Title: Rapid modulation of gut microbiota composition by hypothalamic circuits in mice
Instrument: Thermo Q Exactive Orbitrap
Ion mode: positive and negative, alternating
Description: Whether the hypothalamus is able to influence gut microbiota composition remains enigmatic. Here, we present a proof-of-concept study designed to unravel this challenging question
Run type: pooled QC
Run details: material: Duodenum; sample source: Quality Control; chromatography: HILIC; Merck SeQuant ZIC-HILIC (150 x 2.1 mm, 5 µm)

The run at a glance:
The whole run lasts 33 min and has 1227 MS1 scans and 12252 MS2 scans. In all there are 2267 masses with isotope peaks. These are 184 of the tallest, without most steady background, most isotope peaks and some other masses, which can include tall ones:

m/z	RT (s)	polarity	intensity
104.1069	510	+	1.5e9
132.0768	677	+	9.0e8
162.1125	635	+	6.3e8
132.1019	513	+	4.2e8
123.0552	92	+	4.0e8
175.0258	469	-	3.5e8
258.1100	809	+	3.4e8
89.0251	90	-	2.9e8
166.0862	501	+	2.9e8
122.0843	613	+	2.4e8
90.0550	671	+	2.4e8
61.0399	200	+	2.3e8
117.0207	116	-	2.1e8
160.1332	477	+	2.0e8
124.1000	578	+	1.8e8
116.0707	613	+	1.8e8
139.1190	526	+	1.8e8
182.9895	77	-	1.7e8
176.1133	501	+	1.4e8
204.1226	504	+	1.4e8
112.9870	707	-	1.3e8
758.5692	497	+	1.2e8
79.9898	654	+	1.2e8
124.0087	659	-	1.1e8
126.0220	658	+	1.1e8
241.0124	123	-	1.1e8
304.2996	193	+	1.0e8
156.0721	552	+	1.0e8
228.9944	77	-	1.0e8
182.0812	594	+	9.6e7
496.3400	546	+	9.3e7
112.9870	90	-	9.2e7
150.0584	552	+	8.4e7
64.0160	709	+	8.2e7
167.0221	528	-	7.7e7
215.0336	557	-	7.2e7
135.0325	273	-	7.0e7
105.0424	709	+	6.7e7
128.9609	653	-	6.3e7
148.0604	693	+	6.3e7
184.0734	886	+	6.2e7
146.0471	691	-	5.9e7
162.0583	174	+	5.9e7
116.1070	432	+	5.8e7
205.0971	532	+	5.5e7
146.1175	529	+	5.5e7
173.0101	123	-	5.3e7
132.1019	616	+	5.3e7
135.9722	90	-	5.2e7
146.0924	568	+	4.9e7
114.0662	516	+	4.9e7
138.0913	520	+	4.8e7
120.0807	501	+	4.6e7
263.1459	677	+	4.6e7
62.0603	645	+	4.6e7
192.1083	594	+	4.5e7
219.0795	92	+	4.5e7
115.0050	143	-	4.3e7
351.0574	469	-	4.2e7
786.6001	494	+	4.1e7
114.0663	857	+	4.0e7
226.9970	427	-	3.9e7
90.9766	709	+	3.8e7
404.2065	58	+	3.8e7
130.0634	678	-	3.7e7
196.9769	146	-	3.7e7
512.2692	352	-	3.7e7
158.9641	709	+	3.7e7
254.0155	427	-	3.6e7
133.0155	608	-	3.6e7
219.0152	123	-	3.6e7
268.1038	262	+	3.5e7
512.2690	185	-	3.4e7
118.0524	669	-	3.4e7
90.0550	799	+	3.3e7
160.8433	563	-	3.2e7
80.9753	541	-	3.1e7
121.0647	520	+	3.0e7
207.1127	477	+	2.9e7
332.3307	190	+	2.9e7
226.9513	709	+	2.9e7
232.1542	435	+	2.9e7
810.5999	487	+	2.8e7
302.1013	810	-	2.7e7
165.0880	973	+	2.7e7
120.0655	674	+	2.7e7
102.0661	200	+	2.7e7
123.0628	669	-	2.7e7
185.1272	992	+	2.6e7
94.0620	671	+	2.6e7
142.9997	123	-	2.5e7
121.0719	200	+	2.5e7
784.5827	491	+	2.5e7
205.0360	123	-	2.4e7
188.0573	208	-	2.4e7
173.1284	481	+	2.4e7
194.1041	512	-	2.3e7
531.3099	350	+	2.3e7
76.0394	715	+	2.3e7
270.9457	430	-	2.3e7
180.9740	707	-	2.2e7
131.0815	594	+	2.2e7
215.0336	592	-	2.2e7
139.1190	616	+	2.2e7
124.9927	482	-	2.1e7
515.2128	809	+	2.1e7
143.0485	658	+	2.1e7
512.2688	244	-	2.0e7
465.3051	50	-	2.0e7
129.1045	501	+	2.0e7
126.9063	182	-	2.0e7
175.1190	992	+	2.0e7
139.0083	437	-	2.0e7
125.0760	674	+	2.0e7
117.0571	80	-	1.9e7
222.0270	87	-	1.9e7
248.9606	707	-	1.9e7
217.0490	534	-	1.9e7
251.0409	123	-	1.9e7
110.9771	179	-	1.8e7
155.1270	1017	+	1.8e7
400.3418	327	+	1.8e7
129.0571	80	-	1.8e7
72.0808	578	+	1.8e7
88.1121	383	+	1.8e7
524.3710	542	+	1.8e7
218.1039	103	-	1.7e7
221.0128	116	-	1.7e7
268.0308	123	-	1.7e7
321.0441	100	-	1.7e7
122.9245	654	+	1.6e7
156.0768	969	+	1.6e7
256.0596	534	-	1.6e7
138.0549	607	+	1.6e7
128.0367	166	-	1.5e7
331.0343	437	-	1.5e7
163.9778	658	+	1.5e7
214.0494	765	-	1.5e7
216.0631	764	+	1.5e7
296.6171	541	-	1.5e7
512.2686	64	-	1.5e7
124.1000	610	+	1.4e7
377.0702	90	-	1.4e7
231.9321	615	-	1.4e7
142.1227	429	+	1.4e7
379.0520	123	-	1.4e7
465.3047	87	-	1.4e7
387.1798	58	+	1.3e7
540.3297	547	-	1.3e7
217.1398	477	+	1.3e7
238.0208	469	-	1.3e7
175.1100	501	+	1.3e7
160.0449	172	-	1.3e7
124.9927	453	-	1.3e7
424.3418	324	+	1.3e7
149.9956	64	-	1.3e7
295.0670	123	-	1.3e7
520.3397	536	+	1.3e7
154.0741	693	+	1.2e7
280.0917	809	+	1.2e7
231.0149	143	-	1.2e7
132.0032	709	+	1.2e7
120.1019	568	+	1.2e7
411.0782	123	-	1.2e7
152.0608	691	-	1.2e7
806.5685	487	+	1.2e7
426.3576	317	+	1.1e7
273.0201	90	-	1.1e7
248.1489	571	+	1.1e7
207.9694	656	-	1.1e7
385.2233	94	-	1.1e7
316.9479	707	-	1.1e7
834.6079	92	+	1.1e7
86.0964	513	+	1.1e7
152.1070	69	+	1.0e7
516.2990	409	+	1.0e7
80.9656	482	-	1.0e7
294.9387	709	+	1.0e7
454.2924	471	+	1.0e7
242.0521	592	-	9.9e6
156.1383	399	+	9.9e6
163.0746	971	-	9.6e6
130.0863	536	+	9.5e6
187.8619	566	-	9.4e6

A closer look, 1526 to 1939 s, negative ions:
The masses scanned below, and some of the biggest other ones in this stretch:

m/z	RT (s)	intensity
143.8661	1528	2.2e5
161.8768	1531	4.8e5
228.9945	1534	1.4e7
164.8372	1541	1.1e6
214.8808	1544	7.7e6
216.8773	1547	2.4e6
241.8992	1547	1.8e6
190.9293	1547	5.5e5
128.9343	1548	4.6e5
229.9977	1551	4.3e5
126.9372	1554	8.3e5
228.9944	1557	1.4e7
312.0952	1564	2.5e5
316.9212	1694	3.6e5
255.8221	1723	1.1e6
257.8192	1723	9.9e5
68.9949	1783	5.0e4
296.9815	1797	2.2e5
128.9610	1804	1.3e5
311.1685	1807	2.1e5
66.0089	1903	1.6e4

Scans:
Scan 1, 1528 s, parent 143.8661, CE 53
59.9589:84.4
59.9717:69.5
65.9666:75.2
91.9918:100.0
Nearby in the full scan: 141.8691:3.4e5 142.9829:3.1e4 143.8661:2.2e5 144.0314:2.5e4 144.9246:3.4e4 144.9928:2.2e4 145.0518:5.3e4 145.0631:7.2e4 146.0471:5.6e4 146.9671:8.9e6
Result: Likely inorganic or metal-containing ion.

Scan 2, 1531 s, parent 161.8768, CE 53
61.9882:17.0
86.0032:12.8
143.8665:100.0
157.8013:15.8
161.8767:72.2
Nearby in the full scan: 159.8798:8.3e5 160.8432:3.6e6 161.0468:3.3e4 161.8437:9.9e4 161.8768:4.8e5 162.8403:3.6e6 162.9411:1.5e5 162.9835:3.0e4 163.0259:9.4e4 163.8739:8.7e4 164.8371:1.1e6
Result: Likely inorganic or metal-containing ion.

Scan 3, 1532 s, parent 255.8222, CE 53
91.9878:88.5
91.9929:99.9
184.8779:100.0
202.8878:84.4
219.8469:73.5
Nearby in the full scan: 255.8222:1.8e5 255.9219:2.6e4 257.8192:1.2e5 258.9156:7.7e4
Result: Likely inorganic or metal-containing ion.

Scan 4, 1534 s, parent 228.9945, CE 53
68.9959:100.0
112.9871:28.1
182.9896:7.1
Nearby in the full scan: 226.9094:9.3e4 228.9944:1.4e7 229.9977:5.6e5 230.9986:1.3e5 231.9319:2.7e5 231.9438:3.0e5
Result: Tentative composition C4H3F6O4-.
Annotated peaks: 68.9959 CF3- (loss of C3H3F3O4) | 182.9896 C3HF6O2- (loss of CH2O2)

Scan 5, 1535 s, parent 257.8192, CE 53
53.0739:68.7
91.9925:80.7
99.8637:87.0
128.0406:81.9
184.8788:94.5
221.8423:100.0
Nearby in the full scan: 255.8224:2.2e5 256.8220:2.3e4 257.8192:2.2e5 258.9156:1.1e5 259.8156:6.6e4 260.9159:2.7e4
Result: Likely inorganic or metal-containing ion. A better scan would help confirm this.

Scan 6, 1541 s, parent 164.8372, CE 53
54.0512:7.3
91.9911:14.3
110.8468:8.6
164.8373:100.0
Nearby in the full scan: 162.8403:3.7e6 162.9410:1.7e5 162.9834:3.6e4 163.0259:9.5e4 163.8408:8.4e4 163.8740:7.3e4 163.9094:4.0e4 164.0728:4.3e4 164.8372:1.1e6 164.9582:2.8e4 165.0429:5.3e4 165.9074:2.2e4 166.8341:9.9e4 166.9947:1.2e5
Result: Likely inorganic or metal-containing ion. A better scan would help confirm this.

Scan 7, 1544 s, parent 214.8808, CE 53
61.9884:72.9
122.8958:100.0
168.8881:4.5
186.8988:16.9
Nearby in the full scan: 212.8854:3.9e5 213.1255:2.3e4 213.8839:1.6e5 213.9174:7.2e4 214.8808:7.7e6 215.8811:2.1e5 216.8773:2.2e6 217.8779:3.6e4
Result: Likely inorganic or metal-containing ion.

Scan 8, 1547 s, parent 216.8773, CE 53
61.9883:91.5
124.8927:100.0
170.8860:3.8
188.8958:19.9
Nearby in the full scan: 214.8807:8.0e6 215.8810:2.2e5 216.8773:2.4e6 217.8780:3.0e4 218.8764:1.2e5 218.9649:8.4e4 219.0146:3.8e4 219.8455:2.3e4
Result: Likely inorganic or metal-containing ion.

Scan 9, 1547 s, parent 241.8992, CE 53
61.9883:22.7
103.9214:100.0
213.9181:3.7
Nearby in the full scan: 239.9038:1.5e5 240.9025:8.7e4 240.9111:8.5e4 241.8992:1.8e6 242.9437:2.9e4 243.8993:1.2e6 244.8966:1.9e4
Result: Likely inorganic or metal-containing ion.

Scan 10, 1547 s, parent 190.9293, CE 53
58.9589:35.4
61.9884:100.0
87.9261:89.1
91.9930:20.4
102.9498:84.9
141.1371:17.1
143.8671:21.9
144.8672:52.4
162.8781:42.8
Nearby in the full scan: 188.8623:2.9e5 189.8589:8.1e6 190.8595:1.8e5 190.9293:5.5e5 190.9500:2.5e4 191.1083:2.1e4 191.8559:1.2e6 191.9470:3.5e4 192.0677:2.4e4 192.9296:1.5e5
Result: Likely inorganic or metal-containing ion.

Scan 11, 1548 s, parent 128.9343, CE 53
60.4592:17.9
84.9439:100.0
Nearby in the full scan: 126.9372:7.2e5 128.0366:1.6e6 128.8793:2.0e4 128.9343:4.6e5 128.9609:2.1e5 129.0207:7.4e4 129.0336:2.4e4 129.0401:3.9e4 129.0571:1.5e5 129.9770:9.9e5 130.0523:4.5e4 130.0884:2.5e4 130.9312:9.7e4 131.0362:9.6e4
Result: Likely inorganic or metal-containing ion. A better scan would help confirm this. The spectrum may be mixed.

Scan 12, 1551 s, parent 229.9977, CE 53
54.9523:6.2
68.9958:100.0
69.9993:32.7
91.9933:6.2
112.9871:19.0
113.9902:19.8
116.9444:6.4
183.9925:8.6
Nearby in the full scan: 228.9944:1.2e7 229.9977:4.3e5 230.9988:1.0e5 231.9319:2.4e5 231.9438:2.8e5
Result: Tentative composition C4H3F6O4-. What was isolated is the M+1 isotope of that ion.

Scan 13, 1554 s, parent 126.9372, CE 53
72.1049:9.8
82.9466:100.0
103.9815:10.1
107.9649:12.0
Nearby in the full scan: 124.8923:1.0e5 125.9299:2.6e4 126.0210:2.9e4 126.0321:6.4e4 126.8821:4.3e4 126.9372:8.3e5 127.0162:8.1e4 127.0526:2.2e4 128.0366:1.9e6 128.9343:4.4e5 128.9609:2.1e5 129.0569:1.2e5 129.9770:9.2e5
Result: Likely inorganic or metal-containing ion.

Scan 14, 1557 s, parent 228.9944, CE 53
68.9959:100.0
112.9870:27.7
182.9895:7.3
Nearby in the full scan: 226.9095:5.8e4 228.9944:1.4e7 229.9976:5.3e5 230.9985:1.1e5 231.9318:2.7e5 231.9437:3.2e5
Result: Tentative composition C4H3F6O4-.
Annotated peaks: 68.9959 CF3- (loss of C3H3F3O4) | 182.9895 C3HF6O2- (loss of CH2O2)

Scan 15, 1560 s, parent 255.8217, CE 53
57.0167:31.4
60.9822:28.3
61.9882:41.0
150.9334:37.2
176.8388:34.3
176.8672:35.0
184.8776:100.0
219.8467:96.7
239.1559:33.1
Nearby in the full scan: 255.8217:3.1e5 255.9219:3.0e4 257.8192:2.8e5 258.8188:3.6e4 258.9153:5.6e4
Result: Likely inorganic or metal-containing ion.

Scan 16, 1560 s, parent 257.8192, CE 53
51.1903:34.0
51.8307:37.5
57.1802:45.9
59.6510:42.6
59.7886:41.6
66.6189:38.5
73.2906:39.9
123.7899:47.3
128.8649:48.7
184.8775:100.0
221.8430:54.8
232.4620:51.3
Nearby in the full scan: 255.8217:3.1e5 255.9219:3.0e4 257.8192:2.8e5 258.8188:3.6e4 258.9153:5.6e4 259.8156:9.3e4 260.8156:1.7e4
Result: Likely inorganic or metal-containing ion. A better scan would help confirm this.

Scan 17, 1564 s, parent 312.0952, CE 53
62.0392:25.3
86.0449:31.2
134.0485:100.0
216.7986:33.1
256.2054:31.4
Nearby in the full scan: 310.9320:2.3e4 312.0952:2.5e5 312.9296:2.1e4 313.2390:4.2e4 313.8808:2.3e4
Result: [M+HCOO]- of C10H13N5O4; a weak lead is Adenosine, Nc1ncnc2c1ncn2C1OC(CO)C(O)C1O or something close to it.

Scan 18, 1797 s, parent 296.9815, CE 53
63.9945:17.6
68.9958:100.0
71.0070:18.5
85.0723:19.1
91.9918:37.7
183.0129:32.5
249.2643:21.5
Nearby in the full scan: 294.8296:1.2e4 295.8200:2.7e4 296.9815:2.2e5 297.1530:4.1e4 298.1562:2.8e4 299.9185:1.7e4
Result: The ion is C5H4F6NaO6-. This ion alone may not settle the call.

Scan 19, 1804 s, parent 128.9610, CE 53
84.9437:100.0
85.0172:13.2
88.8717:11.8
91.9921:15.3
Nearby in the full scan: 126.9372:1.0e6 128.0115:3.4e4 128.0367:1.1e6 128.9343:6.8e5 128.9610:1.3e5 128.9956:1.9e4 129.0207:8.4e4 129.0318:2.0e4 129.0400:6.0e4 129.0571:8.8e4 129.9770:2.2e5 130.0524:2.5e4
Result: Likely inorganic or metal-containing ion. The spectrum may be mixed.

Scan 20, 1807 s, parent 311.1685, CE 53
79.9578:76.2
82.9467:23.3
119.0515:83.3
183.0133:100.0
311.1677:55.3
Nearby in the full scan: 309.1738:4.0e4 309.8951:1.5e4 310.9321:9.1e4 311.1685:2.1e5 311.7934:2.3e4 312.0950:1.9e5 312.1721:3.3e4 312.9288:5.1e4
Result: Likely formula C17H28O3S ([M-H]-, ion C17H27O3S-). Class: Benzene and substituted derivatives.
Annotated peaks: 183.0133 C8H7O3S- (loss of C9H20) | 311.1677 C17H27O3S- precursor
Structure candidates for C17H28O3S [M-H]-, most likely first: C11-LAS, CCCCCCC(CCCC)c1ccc(S(=O)(=O)O)cc1 11% | 4-undecan-3-ylbenzenesulfonic acid, CCCCCCCCC(CC)c1ccc(S(=O)(=O)O)cc1 7% | 4-undecan-6-ylbenzenesulfonic acid, CCCCCC(CCCCC)c1ccc(S(=O)(=O)O)cc1 5% | 4-undecan-4-ylbenzenesulfonic acid, CCCCCCCC(CCC)c1ccc(S(=O)(=O)O)cc1 (in silico) 5% | none of these 72%

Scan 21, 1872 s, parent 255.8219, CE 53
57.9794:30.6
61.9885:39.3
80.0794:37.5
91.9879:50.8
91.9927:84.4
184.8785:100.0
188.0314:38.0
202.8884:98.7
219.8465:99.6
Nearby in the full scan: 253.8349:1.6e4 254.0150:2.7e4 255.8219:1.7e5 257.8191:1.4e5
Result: Likely inorganic or metal-containing ion.

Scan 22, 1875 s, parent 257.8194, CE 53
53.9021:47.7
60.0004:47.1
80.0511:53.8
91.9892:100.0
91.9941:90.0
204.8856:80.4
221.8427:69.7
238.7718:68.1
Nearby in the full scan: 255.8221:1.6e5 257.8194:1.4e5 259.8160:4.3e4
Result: Likely inorganic or metal-containing ion. A better scan would help confirm this.

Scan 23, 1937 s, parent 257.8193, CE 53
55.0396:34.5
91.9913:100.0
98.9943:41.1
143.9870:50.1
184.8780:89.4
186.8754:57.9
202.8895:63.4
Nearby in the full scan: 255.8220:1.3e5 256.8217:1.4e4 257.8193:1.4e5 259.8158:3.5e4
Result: Likely inorganic or metal-containing ion. A better scan would help confirm this.

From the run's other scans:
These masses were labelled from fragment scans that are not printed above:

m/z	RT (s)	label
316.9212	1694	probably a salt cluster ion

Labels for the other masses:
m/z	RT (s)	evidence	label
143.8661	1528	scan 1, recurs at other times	probably an inorganic or metal-containing ion (perhaps background, or a peak's tail)
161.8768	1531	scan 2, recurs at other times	probably an inorganic or metal-containing ion (perhaps background, or a peak's tail)
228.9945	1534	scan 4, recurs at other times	tentatively C4H3F6O4- (perhaps background, or a peak's tail)
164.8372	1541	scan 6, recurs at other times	probably an inorganic or metal-containing ion (perhaps background, or a peak's tail)
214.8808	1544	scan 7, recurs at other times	probably an inorganic or metal-containing ion (perhaps background, or a peak's tail)
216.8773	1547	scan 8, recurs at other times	probably an inorganic or metal-containing ion (perhaps background, or a peak's tail)
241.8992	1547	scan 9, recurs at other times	probably an inorganic or metal-containing ion (perhaps background, or a peak's tail)
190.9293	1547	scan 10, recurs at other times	probably an inorganic or metal-containing ion (perhaps background, or a peak's tail)
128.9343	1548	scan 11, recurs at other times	probably an inorganic or metal-containing ion (perhaps background, or a peak's tail)
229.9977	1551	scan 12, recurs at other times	perhaps an isotope peak of C4H3F6O4- (perhaps background, or a peak's tail)
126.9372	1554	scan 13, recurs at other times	probably an inorganic or metal-containing ion (perhaps background, or a peak's tail)
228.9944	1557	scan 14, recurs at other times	tentatively C4H3F6O4- (perhaps background, or a peak's tail)
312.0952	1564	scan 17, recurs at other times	tentatively Adenosine or an isomer, C10H13N5O4 [M+HCOO]- (perhaps background, or a peak's tail)
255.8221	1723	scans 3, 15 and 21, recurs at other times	probably an inorganic or metal-containing ion (perhaps background, or a peak's tail)
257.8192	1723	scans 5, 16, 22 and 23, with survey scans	probably an isotope peak of 255.8221
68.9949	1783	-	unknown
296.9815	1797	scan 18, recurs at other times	probably C5H4F6NaO6- (perhaps background, or a peak's tail)
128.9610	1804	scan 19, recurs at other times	probably an inorganic or metal-containing ion (perhaps background, or a peak's tail)
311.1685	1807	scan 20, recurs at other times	probably C17H28O3S [M-H]- (perhaps background, or a peak's tail)
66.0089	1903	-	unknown